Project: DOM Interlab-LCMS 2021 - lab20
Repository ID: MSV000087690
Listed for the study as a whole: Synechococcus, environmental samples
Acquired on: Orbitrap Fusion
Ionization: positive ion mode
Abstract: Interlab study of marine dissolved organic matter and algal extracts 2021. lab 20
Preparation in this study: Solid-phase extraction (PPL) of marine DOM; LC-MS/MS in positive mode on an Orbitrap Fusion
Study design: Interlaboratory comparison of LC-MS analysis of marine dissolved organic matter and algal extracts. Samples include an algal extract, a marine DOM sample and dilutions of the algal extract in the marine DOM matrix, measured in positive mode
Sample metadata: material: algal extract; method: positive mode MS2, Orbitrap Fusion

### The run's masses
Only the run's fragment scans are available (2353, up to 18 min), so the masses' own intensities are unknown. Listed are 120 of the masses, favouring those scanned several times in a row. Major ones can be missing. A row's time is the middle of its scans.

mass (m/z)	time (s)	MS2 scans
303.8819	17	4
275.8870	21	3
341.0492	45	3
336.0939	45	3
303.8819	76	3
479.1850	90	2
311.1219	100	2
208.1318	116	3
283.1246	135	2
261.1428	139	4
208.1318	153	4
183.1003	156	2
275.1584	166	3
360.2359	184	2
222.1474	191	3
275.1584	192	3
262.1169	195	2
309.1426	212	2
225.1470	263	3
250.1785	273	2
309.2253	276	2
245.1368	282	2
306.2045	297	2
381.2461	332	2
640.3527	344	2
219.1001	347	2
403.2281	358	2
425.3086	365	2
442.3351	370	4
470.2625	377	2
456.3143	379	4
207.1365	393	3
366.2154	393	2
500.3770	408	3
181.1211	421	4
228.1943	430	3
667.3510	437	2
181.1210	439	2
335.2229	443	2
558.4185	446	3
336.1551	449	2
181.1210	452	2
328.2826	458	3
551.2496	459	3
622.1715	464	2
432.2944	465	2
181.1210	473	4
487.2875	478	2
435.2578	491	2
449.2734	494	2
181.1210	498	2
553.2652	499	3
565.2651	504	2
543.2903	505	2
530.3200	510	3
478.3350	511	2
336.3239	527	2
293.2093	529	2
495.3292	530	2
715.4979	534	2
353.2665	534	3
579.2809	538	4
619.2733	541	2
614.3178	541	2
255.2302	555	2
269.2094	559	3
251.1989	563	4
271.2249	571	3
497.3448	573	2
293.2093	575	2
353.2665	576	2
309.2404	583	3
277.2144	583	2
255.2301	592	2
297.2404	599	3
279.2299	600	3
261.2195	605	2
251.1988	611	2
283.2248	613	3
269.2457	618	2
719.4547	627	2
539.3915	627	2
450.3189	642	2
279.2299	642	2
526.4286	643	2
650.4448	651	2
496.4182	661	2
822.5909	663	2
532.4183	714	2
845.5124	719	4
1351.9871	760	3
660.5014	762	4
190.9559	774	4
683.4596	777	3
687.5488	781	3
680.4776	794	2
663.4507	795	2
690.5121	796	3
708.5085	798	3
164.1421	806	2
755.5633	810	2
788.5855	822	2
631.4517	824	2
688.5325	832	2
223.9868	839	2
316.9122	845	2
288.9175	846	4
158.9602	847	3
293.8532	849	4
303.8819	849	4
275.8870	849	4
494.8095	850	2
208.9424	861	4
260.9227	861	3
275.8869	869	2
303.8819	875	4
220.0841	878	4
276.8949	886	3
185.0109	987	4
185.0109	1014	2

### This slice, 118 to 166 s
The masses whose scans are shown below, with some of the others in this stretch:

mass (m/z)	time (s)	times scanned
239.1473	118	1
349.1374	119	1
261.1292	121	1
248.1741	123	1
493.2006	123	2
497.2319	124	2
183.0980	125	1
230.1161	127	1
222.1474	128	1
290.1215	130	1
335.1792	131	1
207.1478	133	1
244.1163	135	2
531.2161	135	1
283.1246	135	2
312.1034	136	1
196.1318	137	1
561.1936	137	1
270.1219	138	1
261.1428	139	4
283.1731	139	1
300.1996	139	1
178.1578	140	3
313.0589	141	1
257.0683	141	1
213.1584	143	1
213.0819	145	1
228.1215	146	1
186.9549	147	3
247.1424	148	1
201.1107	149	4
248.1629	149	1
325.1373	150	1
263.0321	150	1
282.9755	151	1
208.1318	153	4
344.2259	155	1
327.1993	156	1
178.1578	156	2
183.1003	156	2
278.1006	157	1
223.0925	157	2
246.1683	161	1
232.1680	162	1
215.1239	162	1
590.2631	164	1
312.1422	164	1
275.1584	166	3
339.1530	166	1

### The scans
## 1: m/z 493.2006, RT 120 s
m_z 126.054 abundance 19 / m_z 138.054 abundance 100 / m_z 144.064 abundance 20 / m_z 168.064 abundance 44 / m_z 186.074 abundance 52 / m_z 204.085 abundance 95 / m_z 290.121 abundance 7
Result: Likely formula C20H32N2O12 ([M+H]+, ion C20H33N2O12+).
Peak formulas, by exact mass: 290.121 C12H20NO7+; 204.085 C8H14NO5+; 186.074 C8H12NO4+; 168.064 C8H10NO3+; 144.064 C6H10NO3+; 138.054 C7H8NO2+; 126.054 C6H8NO2+

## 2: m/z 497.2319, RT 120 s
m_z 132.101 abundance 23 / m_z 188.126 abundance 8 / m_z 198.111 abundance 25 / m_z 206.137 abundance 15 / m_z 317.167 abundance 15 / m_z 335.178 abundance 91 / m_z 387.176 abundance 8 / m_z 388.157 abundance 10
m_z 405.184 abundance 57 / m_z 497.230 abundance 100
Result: Tentative composition C20H37N2O12+. This scan alone may not settle the call.
Peak formulas, by exact mass: 497.230 precursor; 405.184 C17H29N2O9+ (C3H8O3 lost); 388.157 C17H26NO9+; 335.178 C14H27N2O7+; 317.167 C14H25N2O6+; 206.137 C9H20NO4+; 198.111 C10H16NO3+; 188.126 C9H18NO3+; 132.101 C6H14NO2+

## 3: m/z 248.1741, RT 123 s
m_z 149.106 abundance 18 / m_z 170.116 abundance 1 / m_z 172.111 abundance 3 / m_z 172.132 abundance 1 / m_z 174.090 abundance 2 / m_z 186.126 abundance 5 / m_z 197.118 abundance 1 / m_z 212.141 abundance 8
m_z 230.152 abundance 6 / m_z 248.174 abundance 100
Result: Low-mass fragments fit 172.111 C12H14N+, 149.106 C9H13N2+. No confident formula. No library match.

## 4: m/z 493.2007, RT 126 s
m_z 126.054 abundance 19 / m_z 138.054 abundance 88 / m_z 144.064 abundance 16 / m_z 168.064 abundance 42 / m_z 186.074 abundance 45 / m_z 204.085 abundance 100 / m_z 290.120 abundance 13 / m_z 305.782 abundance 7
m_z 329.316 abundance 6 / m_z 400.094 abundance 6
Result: Likely formula C20H32N2O12 ([M+H]+, ion C20H33N2O12+).
Peak formulas, by exact mass: 290.120 C12H20NO7+; 204.085 C8H14NO5+; 186.074 C8H12NO4+; 168.064 C8H10NO3+; 144.064 C6H10NO3+; 138.054 C7H8NO2+; 126.054 C6H8NO2+

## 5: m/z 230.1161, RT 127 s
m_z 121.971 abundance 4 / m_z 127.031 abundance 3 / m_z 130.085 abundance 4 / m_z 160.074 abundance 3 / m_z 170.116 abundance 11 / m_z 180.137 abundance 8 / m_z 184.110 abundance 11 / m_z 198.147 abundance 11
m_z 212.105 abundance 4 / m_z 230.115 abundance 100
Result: Ion formula C14H16NO2+; adduct and structure open.

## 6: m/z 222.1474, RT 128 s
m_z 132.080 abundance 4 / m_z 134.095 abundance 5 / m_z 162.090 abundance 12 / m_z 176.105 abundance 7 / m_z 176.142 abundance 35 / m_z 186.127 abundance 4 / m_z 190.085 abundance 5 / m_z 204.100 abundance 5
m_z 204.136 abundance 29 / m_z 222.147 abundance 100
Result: Ion formula C13H20NO2+; adduct and structure open.
Peak formulas, by exact mass: 222.147 precursor; 204.136 C13H18NO+ (H2O lost); 186.127 C13H16N+ (2 H2O lost); 176.142 C12H18N+ (CH2O2 lost); 176.105 C11H14NO+ (C2H6O lost); 162.090 C10H12NO+ (C3H8O lost); 134.095 C9H12N+ (C4H8O2 lost); 132.080 C9H10N+ (C4H10O2 lost)

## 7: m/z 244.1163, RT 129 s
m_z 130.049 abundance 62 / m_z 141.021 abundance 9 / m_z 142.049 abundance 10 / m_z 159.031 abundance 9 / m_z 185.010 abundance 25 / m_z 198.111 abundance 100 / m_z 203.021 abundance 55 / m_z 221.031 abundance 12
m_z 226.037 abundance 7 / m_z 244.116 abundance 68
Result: Likely formula C11H17NO5 ([M+H]+, ion C11H18NO5+). Class: Carboxylic acids and derivatives.
Ranked candidates: CC(C)CC(C(=O)O)N1C(=O)CCC1C(=O)O as [M+H]+ (in silico), p=0.08; CC(C)CC(C(=O)O)N1CC(C(=O)O)CC1=O as [M+H]+, p=0.06; Leucinopine, CC(C)CC(NC(CCC(=O)O)C(=O)O)C(=O)O as [M+H-H2O]+, p=0.05; something else, p=0.81
Peak formulas, by exact mass: 244.116 precursor; 198.111 C10H16NO3+ (CH2O2 lost); 142.049 C6H8NO3+; 130.049 C5H8NO3+

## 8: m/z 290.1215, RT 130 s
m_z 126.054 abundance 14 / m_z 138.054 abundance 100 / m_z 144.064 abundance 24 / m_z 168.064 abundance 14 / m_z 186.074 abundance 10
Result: Ion formula C12H20NO7+; adduct and structure open. Class: Organooxygen compounds.
Peak formulas, by exact mass: 186.074 C8H12NO4+; 168.064 C8H10NO3+; 144.064 C6H10NO3+; 138.054 C7H8NO2+; 126.054 C6H8NO2+

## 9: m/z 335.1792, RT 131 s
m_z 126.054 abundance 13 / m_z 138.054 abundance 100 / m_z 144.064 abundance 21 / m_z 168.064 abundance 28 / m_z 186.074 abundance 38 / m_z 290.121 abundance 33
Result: Tentative composition C14H27N2O7+. Class: Organooxygen compounds.
Peak formulas, by exact mass: 290.121 C12H20NO7+ (C2H7N lost); 186.074 C8H12NO4+; 168.064 C8H10NO3+; 144.064 C6H10NO3+; 138.054 C7H8NO2+; 126.054 C6H8NO2+

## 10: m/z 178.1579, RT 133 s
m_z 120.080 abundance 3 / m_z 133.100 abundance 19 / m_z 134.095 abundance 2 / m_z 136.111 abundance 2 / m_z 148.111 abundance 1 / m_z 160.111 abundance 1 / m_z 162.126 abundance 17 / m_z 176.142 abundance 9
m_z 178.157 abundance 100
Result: Likely formula C12H19N ([M+H]+, ion C12H20N+). Class: Benzene and substituted derivatives.
Ranked candidates for C12H19N [M+H]+: 2,6-Diisopropylaniline, CC(C)c1cccc(C(C)C)c1N, p=0.31; something else, p=0.69
Peak formulas, by exact mass: 178.157 precursor; 162.126 C11H16N+ (CH4 lost); 148.111 C10H14N+ (C2H6 lost); 136.111 C9H14N+ (C3H6 lost); 134.095 C9H12N+ (C3H8 lost); 133.100 C10H13+ (C2H7N lost); 120.080 C8H10N+ (C4H10 lost)

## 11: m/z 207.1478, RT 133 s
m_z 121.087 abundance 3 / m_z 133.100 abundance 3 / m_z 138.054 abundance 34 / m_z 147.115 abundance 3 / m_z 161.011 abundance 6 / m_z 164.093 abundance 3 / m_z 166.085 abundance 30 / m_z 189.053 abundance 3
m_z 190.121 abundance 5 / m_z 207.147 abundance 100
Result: Tentative composition C12H19N2O+. This spectrum alone may not be enough to confirm it.

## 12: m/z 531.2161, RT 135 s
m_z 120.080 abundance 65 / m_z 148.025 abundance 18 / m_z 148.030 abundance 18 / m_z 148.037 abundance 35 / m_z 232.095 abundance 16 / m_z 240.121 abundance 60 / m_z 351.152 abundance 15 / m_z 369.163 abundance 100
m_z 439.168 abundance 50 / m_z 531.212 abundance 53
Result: Losses from the precursor: C6H10O5 to 369.163, C6H12O6 to 351.152. Low-mass fragments fit 120.080 C8H10N+. Commonly read as 120.080 (phenylalanine immonium), though other structures fit. No confident formula. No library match.

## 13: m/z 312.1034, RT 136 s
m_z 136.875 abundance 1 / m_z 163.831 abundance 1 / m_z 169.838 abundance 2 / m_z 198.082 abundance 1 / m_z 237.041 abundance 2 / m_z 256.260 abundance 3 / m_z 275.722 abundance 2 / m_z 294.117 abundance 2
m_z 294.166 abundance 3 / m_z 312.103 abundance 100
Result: Ion formula C12H19NNaO7+; adduct and structure open. This ion alone may not settle the call.

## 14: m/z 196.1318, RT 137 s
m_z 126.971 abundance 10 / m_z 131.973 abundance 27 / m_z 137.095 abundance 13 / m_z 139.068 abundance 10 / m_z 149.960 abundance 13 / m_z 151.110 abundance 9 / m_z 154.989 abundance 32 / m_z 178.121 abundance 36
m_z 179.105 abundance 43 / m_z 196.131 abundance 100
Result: Ion formula C11H18NO2+; adduct and structure open.
Peak formulas, by exact mass: 196.131 precursor; 179.105 C11H15O2+ (NH3 lost); 178.121 C11H16NO+ (H2O lost); 151.110 C10H15O+ (CH3NO lost); 137.095 C9H13O+ (C2H5NO lost)

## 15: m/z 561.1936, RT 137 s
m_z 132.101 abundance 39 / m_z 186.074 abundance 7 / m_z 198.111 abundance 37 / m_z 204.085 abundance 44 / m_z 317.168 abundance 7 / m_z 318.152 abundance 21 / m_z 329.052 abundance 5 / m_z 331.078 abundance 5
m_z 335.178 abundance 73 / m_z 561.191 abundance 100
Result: Tentative composition C20H37N2O14S+.
Peak formulas, by exact mass: 561.191 precursor; 335.178 C14H27N2O7+; 331.078 C9H19N2O9S+; 329.052 C10H17O10S+; 318.152 C14H24NO7+; 317.168 C14H25N2O6+; 204.085 C8H14NO5+; 198.111 C10H16NO3+; 186.074 C8H12NO4+; 132.101 C6H14NO2+

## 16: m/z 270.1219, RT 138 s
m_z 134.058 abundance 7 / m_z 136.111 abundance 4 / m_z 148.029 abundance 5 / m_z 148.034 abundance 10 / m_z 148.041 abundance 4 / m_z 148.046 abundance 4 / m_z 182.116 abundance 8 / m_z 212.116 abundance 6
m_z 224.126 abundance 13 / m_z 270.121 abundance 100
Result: Tentative composition C15H16N3O2+. This spectrum alone may not be enough to confirm it.

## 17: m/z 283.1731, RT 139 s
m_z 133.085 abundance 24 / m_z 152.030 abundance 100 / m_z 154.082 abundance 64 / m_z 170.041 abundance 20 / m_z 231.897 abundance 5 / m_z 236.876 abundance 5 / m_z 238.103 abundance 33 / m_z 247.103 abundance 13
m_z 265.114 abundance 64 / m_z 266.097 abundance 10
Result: Ion formula C12H27O7+; adduct and structure open. This scan alone may not settle the call.

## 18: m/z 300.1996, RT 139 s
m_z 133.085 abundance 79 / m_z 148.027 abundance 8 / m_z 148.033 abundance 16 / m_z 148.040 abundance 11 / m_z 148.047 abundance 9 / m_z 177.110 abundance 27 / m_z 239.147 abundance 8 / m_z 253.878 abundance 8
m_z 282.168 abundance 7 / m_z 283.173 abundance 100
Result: Tentative composition C12H30NO7+.
Ranked candidates for C12H26O7 [M+NH4]+: Hexaethylene glycol, OCCOCCOCCOCCOCCOCCO, p=0.25; COC(COCCOCCOCC(OC)OC)OC, p=0.03; something else, p=0.72
Peak formulas, by exact mass: 283.173 C12H27O7+ (NH3 lost); 239.147 C10H23O6+ (C2H7NO lost); 133.085 C6H13O3+

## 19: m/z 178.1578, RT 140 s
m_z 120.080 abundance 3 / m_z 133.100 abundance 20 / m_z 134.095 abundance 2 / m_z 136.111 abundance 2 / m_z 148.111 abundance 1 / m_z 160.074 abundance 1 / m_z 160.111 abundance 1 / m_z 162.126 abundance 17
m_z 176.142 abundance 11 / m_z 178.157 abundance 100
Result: Likely formula C12H19N ([M+H]+, ion C12H20N+). Class: Benzene and substituted derivatives.
Ranked candidates for C12H19N [M+H]+: 2,6-Diisopropylaniline, CC(C)c1cccc(C(C)C)c1N, p=0.31; something else, p=0.69
Peak formulas, by exact mass: 178.157 precursor; 162.126 C11H16N+ (CH4 lost); 148.111 C10H14N+ (C2H6 lost); 136.111 C9H14N+ (C3H6 lost); 134.095 C9H12N+ (C3H8 lost); 133.100 C10H13+ (C2H7N lost); 120.080 C8H10N+ (C4H10 lost)

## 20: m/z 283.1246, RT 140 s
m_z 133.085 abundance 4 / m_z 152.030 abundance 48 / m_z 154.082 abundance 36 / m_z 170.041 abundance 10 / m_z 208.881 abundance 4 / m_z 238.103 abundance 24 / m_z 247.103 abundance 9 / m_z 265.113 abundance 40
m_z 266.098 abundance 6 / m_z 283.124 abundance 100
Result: Tentatively gamma-Glutamylleucine, CC(C)CC(NC(=O)CCC(N)C(=O)O)C(=O)O or a related isomer (C11H20N2O5, [M+Na]+).
Ranked candidates for C11H20N2O5 [M+Na]+: gamma-Glutamylleucine, CC(C)CC(NC(=O)CCC(N)C(=O)O)C(=O)O, p=0.14; gamma-Glu-Ile, CCC(C)C(NC(=O)CCC(N)C(=O)O)C(=O)O, p=0.05; something else, p=0.81
Peak formulas, by exact mass: 283.124 precursor; 266.098 C11H17NNaO5+ (NH3 lost); 265.113 C11H18N2NaO4+ (H2O lost); 238.103 C10H17NNaO4+ (CH3NO lost); 170.041 C5H9NNaO4+; 154.082 C6H13NNaO2+; 152.030 C5H7NNaO3+; 133.085 C6H13O3+

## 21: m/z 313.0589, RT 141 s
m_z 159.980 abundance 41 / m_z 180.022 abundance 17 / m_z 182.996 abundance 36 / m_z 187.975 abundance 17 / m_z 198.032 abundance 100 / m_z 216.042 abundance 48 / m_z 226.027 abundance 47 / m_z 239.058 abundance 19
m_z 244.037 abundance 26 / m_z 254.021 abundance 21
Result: Likely iron adduct ion: FeC12H19NO5+.

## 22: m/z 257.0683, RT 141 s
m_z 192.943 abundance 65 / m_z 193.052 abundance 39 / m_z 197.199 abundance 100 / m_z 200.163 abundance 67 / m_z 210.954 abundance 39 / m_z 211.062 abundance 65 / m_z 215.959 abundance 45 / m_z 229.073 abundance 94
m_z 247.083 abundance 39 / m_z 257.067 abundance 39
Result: Losses from the precursor: CO to 229.073, CH2O2 to 211.062, CH2O2 + H2O to 193.052. No confident formula. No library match.

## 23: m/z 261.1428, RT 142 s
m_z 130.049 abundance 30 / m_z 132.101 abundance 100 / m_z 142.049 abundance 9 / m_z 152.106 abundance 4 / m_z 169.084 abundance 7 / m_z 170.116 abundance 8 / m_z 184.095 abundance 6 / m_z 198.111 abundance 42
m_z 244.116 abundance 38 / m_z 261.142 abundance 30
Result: Appears at about the same time as scan 20, and together they fit one molecule, C11H20N2O5, as [M+Na]+ there and [M+H]+ here. Tentatively gamma-Glutamylleucine, CC(C)CC(NC(=O)CCC(N)C(=O)O)C(=O)O or a related isomer (C11H20N2O5, [M+H]+). Class: Carboxylic acids and derivatives.
Peak formulas, by exact mass: 261.142 precursor; 244.116 C11H18NO5+ (NH3 lost); 198.111 C10H16NO3+ (CH5NO2 lost); 184.095 C9H14NO3+ (C2H7NO2 lost); 170.116 C9H16NO2+ (C2H5NO3 lost); 169.084 C9H13O3+ (C2H8N2O2 lost); 152.106 C9H14NO+; 142.049 C6H8NO3+; 132.101 C6H14NO2+; 130.049 C5H8NO3+

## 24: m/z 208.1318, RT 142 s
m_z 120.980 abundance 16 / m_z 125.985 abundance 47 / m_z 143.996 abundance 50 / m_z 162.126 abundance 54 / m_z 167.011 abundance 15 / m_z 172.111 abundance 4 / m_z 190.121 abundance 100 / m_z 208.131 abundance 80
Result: Ion formula C12H18NO2+; adduct and structure open.
Peak formulas, by exact mass: 208.131 precursor; 190.121 C12H16NO+ (H2O lost); 172.111 C12H14N+ (2 H2O lost); 162.126 C11H16N+ (CH2O2 lost)

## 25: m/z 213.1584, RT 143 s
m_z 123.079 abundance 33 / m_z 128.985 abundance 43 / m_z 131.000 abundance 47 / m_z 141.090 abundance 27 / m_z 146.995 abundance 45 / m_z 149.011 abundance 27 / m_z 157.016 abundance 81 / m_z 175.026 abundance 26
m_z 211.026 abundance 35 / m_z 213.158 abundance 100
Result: Tentative composition C11H21N2O2+. Some main peaks are unassigned, so the spectrum may be mixed.

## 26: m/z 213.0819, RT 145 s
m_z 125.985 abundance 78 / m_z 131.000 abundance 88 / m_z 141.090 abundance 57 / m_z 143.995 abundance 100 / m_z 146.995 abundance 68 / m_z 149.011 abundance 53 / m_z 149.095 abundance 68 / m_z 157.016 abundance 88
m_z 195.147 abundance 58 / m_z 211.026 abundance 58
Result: Low-mass fragments fit 149.095 C10H13O+, 141.090 C8H13O2+. No confident formula. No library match.

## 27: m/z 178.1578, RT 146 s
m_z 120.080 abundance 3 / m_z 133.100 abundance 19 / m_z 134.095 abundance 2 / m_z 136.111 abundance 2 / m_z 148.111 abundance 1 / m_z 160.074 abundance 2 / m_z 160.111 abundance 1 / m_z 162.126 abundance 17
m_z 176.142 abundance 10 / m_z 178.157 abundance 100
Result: Likely formula C12H19N ([M+H]+, ion C12H20N+). Class: Benzene and substituted derivatives.
Ranked candidates for C12H19N [M+H]+: 2,6-Diisopropylaniline, CC(C)c1cccc(C(C)C)c1N, p=0.31; something else, p=0.69
Peak formulas, by exact mass: 178.157 precursor; 162.126 C11H16N+ (CH4 lost); 148.111 C10H14N+ (C2H6 lost); 136.111 C9H14N+ (C3H6 lost); 134.095 C9H12N+ (C3H8 lost); 133.100 C10H13+ (C2H7N lost); 120.080 C8H10N+ (C4H10 lost)

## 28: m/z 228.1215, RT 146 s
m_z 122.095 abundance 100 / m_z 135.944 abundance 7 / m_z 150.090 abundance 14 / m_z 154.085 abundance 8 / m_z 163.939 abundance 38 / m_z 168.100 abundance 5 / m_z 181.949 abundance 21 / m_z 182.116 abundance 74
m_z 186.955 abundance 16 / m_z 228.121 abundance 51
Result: Likely formula C11H17NO4 ([M+H]+, ion C11H18NO4+). Class: Carboxylic acids and derivatives.
Peak formulas, by exact mass: 228.121 precursor; 182.116 C10H16NO2+ (CH2O2 lost); 168.100 C9H14NO2+ (C2H4O2 lost); 154.085 C8H12NO2+ (C3H6O2 lost); 150.090 C9H12NO+ (C2H6O3 lost); 122.095 C8H12N+

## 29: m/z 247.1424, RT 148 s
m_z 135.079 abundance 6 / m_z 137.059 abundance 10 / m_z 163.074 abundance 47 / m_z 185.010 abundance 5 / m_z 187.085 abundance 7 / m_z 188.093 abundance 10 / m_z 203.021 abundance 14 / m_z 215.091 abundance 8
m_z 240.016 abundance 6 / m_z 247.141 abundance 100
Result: Tentative composition C14H19N2O2+.
Peak formulas, by exact mass: 247.141 precursor; 188.093 C11H12N2O+•; 187.085 C11H11N2O+ (C3H8O lost); 163.074 C10H11O2+ (C4H8N2 lost); 137.059 C8H9O2+; 135.079 C9H11O+

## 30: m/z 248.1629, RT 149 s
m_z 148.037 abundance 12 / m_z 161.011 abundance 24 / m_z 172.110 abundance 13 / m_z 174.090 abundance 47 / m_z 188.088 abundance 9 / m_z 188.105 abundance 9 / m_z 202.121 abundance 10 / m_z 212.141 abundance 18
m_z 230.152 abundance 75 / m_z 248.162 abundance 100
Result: Ion formula C15H22NO2+; adduct and structure open.
Peak formulas, by exact mass: 248.162 precursor; 230.152 C15H20NO+ (H2O lost); 212.141 C15H18N+ (2 H2O lost); 202.121 C13H16NO+ (C2H6O lost); 188.105 C12H14NO+ (C3H8O lost); 174.090 C11H12NO+ (C4H10O lost); 172.110 C12H14N+ (C3H8O2 lost)

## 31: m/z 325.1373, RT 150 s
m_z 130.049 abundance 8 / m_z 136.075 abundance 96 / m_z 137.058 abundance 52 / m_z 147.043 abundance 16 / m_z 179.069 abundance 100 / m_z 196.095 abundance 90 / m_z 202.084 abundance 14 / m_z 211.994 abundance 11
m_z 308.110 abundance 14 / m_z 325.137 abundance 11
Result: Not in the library, but it fragments like Glutamyltyrosine (NC(CCC(O)=NC(Cc1ccc(O)cc1)C(=O)O)C(=O)O) offset by +14.0157 = +CH2. 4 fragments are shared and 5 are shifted. Ion C15H21N2O6+, neutral C15H20N2O6. Reads as one more CH2 (methylated form or homolog). The scaffold is a hypothesis.
Peak formulas, by exact mass: 325.137 precursor; 308.110 C15H18NO6+ (NH3 lost); 202.084 C12H12NO2+; 196.095 C10H14NO3+; 179.069 C10H11O3+; 147.043 C9H7O2+; 137.058 C8H9O2+; 136.075 C8H10NO+; 130.049 C5H8NO3+

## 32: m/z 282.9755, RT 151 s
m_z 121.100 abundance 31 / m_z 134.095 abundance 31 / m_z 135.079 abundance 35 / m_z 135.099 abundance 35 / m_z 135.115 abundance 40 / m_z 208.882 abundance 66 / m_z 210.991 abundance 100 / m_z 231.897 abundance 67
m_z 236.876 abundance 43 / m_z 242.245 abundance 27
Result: No confident formula. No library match.

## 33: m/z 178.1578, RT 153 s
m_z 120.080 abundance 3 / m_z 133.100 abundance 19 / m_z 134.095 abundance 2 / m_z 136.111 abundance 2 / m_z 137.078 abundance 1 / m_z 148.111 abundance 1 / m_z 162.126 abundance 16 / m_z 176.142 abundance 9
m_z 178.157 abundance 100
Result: Likely formula C12H19N ([M+H]+, ion C12H20N+). Class: Benzene and substituted derivatives.
Ranked candidates for C12H19N [M+H]+: 2,6-Diisopropylaniline, CC(C)c1cccc(C(C)C)c1N, p=0.31; something else, p=0.69
Peak formulas, by exact mass: 178.157 precursor; 162.126 C11H16N+ (CH4 lost); 148.111 C10H14N+ (C2H6 lost); 136.111 C9H14N+ (C3H6 lost); 134.095 C9H12N+ (C3H8 lost); 133.100 C10H13+ (C2H7N lost); 120.080 C8H10N+ (C4H10 lost)

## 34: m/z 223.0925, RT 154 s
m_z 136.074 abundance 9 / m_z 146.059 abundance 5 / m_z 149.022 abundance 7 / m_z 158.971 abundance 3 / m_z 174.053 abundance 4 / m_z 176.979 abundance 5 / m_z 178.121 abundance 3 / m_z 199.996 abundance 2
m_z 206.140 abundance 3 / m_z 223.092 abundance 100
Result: Ion formula C10H16NaO4+; adduct and structure open. This ion alone may not settle the call.

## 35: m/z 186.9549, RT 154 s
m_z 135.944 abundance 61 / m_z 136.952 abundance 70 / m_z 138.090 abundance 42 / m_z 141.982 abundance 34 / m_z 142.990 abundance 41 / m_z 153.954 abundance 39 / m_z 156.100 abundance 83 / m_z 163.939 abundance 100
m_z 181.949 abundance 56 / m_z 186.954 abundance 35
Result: Reads as inorganic or metal-containing ion.

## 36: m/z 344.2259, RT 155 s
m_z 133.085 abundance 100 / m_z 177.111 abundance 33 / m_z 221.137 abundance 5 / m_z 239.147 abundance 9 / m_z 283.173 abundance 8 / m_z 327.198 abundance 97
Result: Best structure, with high confidence: heptaethylene glycol, OCCOCCOCCOCCOCCOCCOCCO (C14H30O8, [M+NH4]+). Class: Organooxygen compounds.
Ranked candidates for C14H30O8 [M+NH4]+: heptaethylene glycol, OCCOCCOCCOCCOCCOCCOCCO, p=0.99; something else, p=0.01
Peak formulas, by exact mass: 327.198 C14H31O8+ (NH3 lost); 283.173 C12H27O7+ (piece *OCCOCCOCCOCCOCCOCCO); 239.147 C10H23O6+ (piece *OCCOCCOCCOCCOCCO); 177.111 C8H17O4+ (piece *CCOCCOCCOCCO); 133.085 C6H13O3+ (piece *CCOCCOCCO)

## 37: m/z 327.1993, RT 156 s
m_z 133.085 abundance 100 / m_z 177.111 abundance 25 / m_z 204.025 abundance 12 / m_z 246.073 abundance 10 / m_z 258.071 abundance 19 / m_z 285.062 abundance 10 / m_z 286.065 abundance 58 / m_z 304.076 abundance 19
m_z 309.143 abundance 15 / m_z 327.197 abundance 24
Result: Comes out with scan 36, and together they fit one molecule, C14H30O8, as [M+NH4]+ there and [M+H]+ here. Likely heptaethylene glycol, OCCOCCOCCOCCOCCOCCOCCO (C14H30O8, [M+H]+).

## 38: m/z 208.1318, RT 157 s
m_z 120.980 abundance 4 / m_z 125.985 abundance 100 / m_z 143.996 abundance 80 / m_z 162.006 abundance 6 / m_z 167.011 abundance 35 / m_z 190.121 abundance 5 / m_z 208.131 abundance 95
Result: Ion formula C12H18NO2+; adduct and structure open. This scan alone may not settle the call. Some main peaks are unassigned, so the spectrum may be mixed.

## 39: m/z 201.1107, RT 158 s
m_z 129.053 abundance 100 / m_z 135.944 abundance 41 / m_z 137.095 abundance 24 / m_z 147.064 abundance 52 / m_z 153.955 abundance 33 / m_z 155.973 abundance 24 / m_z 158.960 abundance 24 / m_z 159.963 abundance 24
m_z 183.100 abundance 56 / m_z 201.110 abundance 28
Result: Likely formula C10H16O4 ([M+H]+, ion C10H17O4+).
Peak formulas, by exact mass: 201.110 precursor; 183.100 C10H15O3+ (H2O lost); 147.064 C6H11O4+ (C4H6 lost); 137.095 C9H13O+ (CH2O2 + H2O lost); 129.053 C6H9O3+ (C4H8O lost)

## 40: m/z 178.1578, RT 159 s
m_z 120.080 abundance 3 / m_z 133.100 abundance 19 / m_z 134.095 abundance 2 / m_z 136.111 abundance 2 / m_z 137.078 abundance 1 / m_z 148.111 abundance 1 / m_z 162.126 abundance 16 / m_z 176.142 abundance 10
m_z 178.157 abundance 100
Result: Likely formula C12H19N ([M+H]+, ion C12H20N+). Class: Benzene and substituted derivatives.
Ranked candidates for C12H19N [M+H]+: 2,6-Diisopropylaniline, CC(C)c1cccc(C(C)C)c1N, p=0.31; something else, p=0.69
Peak formulas, by exact mass: 178.157 precursor; 162.126 C11H16N+ (CH4 lost); 148.111 C10H14N+ (C2H6 lost); 136.111 C9H14N+ (C3H6 lost); 134.095 C9H12N+ (C3H8 lost); 133.100 C10H13+ (C2H7N lost); 120.080 C8H10N+ (C4H10 lost)

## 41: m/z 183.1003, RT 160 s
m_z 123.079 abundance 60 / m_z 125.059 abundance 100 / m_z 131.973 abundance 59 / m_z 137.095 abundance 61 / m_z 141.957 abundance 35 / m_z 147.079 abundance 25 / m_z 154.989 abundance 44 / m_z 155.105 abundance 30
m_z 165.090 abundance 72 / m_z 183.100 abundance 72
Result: Ion formula C10H15O3+; adduct and structure open.
Peak formulas, by exact mass: 183.100 precursor; 165.090 C10H13O2+ (H2O lost); 155.105 C9H15O2+ (CO lost); 147.079 C10H11O+ (2 H2O lost); 137.095 C9H13O+ (CH2O2 lost); 125.059 C7H9O2+ (C3H6O lost); 123.079 C8H11O+ (C2H4O2 lost)

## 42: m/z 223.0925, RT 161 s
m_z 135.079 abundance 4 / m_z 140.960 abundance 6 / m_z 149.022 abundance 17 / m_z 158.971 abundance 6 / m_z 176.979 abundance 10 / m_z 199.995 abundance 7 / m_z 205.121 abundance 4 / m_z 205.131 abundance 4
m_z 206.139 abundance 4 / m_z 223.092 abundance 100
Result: Ion formula C10H16NaO4+; adduct and structure open. This ion alone may not settle the call.

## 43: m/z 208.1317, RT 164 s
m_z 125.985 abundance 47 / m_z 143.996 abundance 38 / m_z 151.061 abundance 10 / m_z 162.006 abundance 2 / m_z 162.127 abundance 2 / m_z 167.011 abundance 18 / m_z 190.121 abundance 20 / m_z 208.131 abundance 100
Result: Ion formula C12H18NO2+; adduct and structure open. This scan alone may not settle the call.

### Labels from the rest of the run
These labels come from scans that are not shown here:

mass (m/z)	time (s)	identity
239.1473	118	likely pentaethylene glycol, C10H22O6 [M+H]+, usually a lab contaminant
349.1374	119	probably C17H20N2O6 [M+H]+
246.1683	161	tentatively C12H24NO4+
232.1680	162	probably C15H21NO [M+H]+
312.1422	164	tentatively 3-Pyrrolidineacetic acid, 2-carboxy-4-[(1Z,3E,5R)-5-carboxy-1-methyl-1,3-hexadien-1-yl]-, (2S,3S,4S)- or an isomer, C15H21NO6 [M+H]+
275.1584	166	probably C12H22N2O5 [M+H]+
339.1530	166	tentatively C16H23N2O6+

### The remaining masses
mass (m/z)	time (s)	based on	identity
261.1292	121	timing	probably [M+Na]+ of the molecule that gives 239.1473 (likely pentaethylene glycol), usually a lab contaminant
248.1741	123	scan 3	unlabelled
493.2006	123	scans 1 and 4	probably C20H32N2O12 [M+H]+
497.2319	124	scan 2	tentatively C20H37N2O12+
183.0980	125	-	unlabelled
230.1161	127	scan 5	probably C14H16NO2+
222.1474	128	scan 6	C13H20NO2+
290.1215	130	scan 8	C12H20NO7+
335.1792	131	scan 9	tentatively C14H27N2O7+
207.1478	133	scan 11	tentatively C12H19N2O+
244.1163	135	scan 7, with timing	probably [M+H-NH3]+ of the molecule that gives 261.1428 (tentatively gamma-Glutamylleucine or an isomer)
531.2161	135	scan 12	unlabelled
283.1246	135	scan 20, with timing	probably [M+Na]+ of the molecule that gives 261.1428 (tentatively gamma-Glutamylleucine or an isomer)
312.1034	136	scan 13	probably C12H19NNaO7+
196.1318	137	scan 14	C11H18NO2+
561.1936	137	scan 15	tentatively C20H37N2O14S+
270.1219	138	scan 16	tentatively C15H16N3O2+
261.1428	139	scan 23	tentatively gamma-Glutamylleucine or an isomer, C11H20N2O5 [M+H]+
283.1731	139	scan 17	probably C12H27O7+
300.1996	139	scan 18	tentatively C12H30NO7+, in a PEG-type series, so probably a contaminant
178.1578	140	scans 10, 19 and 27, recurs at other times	probably C12H19N [M+H]+ (perhaps background, or a peak's tail)
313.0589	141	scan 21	probably an iron adduct ion
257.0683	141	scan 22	unlabelled
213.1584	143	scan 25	tentatively C11H21N2O2+ (the spectrum may be mixed)
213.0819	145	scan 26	unlabelled
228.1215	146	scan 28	probably C11H17NO4 [M+H]+
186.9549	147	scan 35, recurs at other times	probably an inorganic or metal-containing ion (perhaps background, or a peak's tail)
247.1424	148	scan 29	tentatively C14H19N2O2+
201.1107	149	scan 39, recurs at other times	probably C10H16O4 [M+H]+ (perhaps background, or a peak's tail)
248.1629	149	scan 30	C15H22NO2+
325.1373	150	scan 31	C15H21N2O6+
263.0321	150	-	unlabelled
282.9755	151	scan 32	unlabelled
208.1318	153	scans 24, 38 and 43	C12H18NO2+
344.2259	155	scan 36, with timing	probably [M+NH4]+ of the molecule that gives 327.1993 (likely heptaethylene glycol), usually a lab contaminant
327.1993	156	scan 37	likely heptaethylene glycol, C14H30O8 [M+H]+, usually a lab contaminant
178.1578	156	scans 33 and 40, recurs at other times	probably C12H19N [M+H]+ (perhaps background, or a peak's tail)
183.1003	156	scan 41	C10H15O3+
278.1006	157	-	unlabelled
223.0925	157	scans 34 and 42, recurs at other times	probably C10H16NaO4+ (perhaps background, or a peak's tail)
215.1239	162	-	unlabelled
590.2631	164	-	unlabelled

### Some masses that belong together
- At 118 s, 2 masses probably come from one molecule, likely pentaethylene glycol (C10H22O6), usually a lab contaminant: 239.1473 [M+H]+ and 261.1292 [M+Na]+.
- At 139 s, 3 masses probably come from one molecule, tentatively gamma-Glutamylleucine or an isomer (C11H20N2O5): 261.1428 [M+H]+, 283.1246 [M+Na]+ and 244.1163 [M+H-NH3]+.
- At 156 s, 2 masses probably come from one molecule, likely heptaethylene glycol (C14H30O8), usually a lab contaminant: 327.1993 [M+H]+ and 344.2259 [M+NH4]+.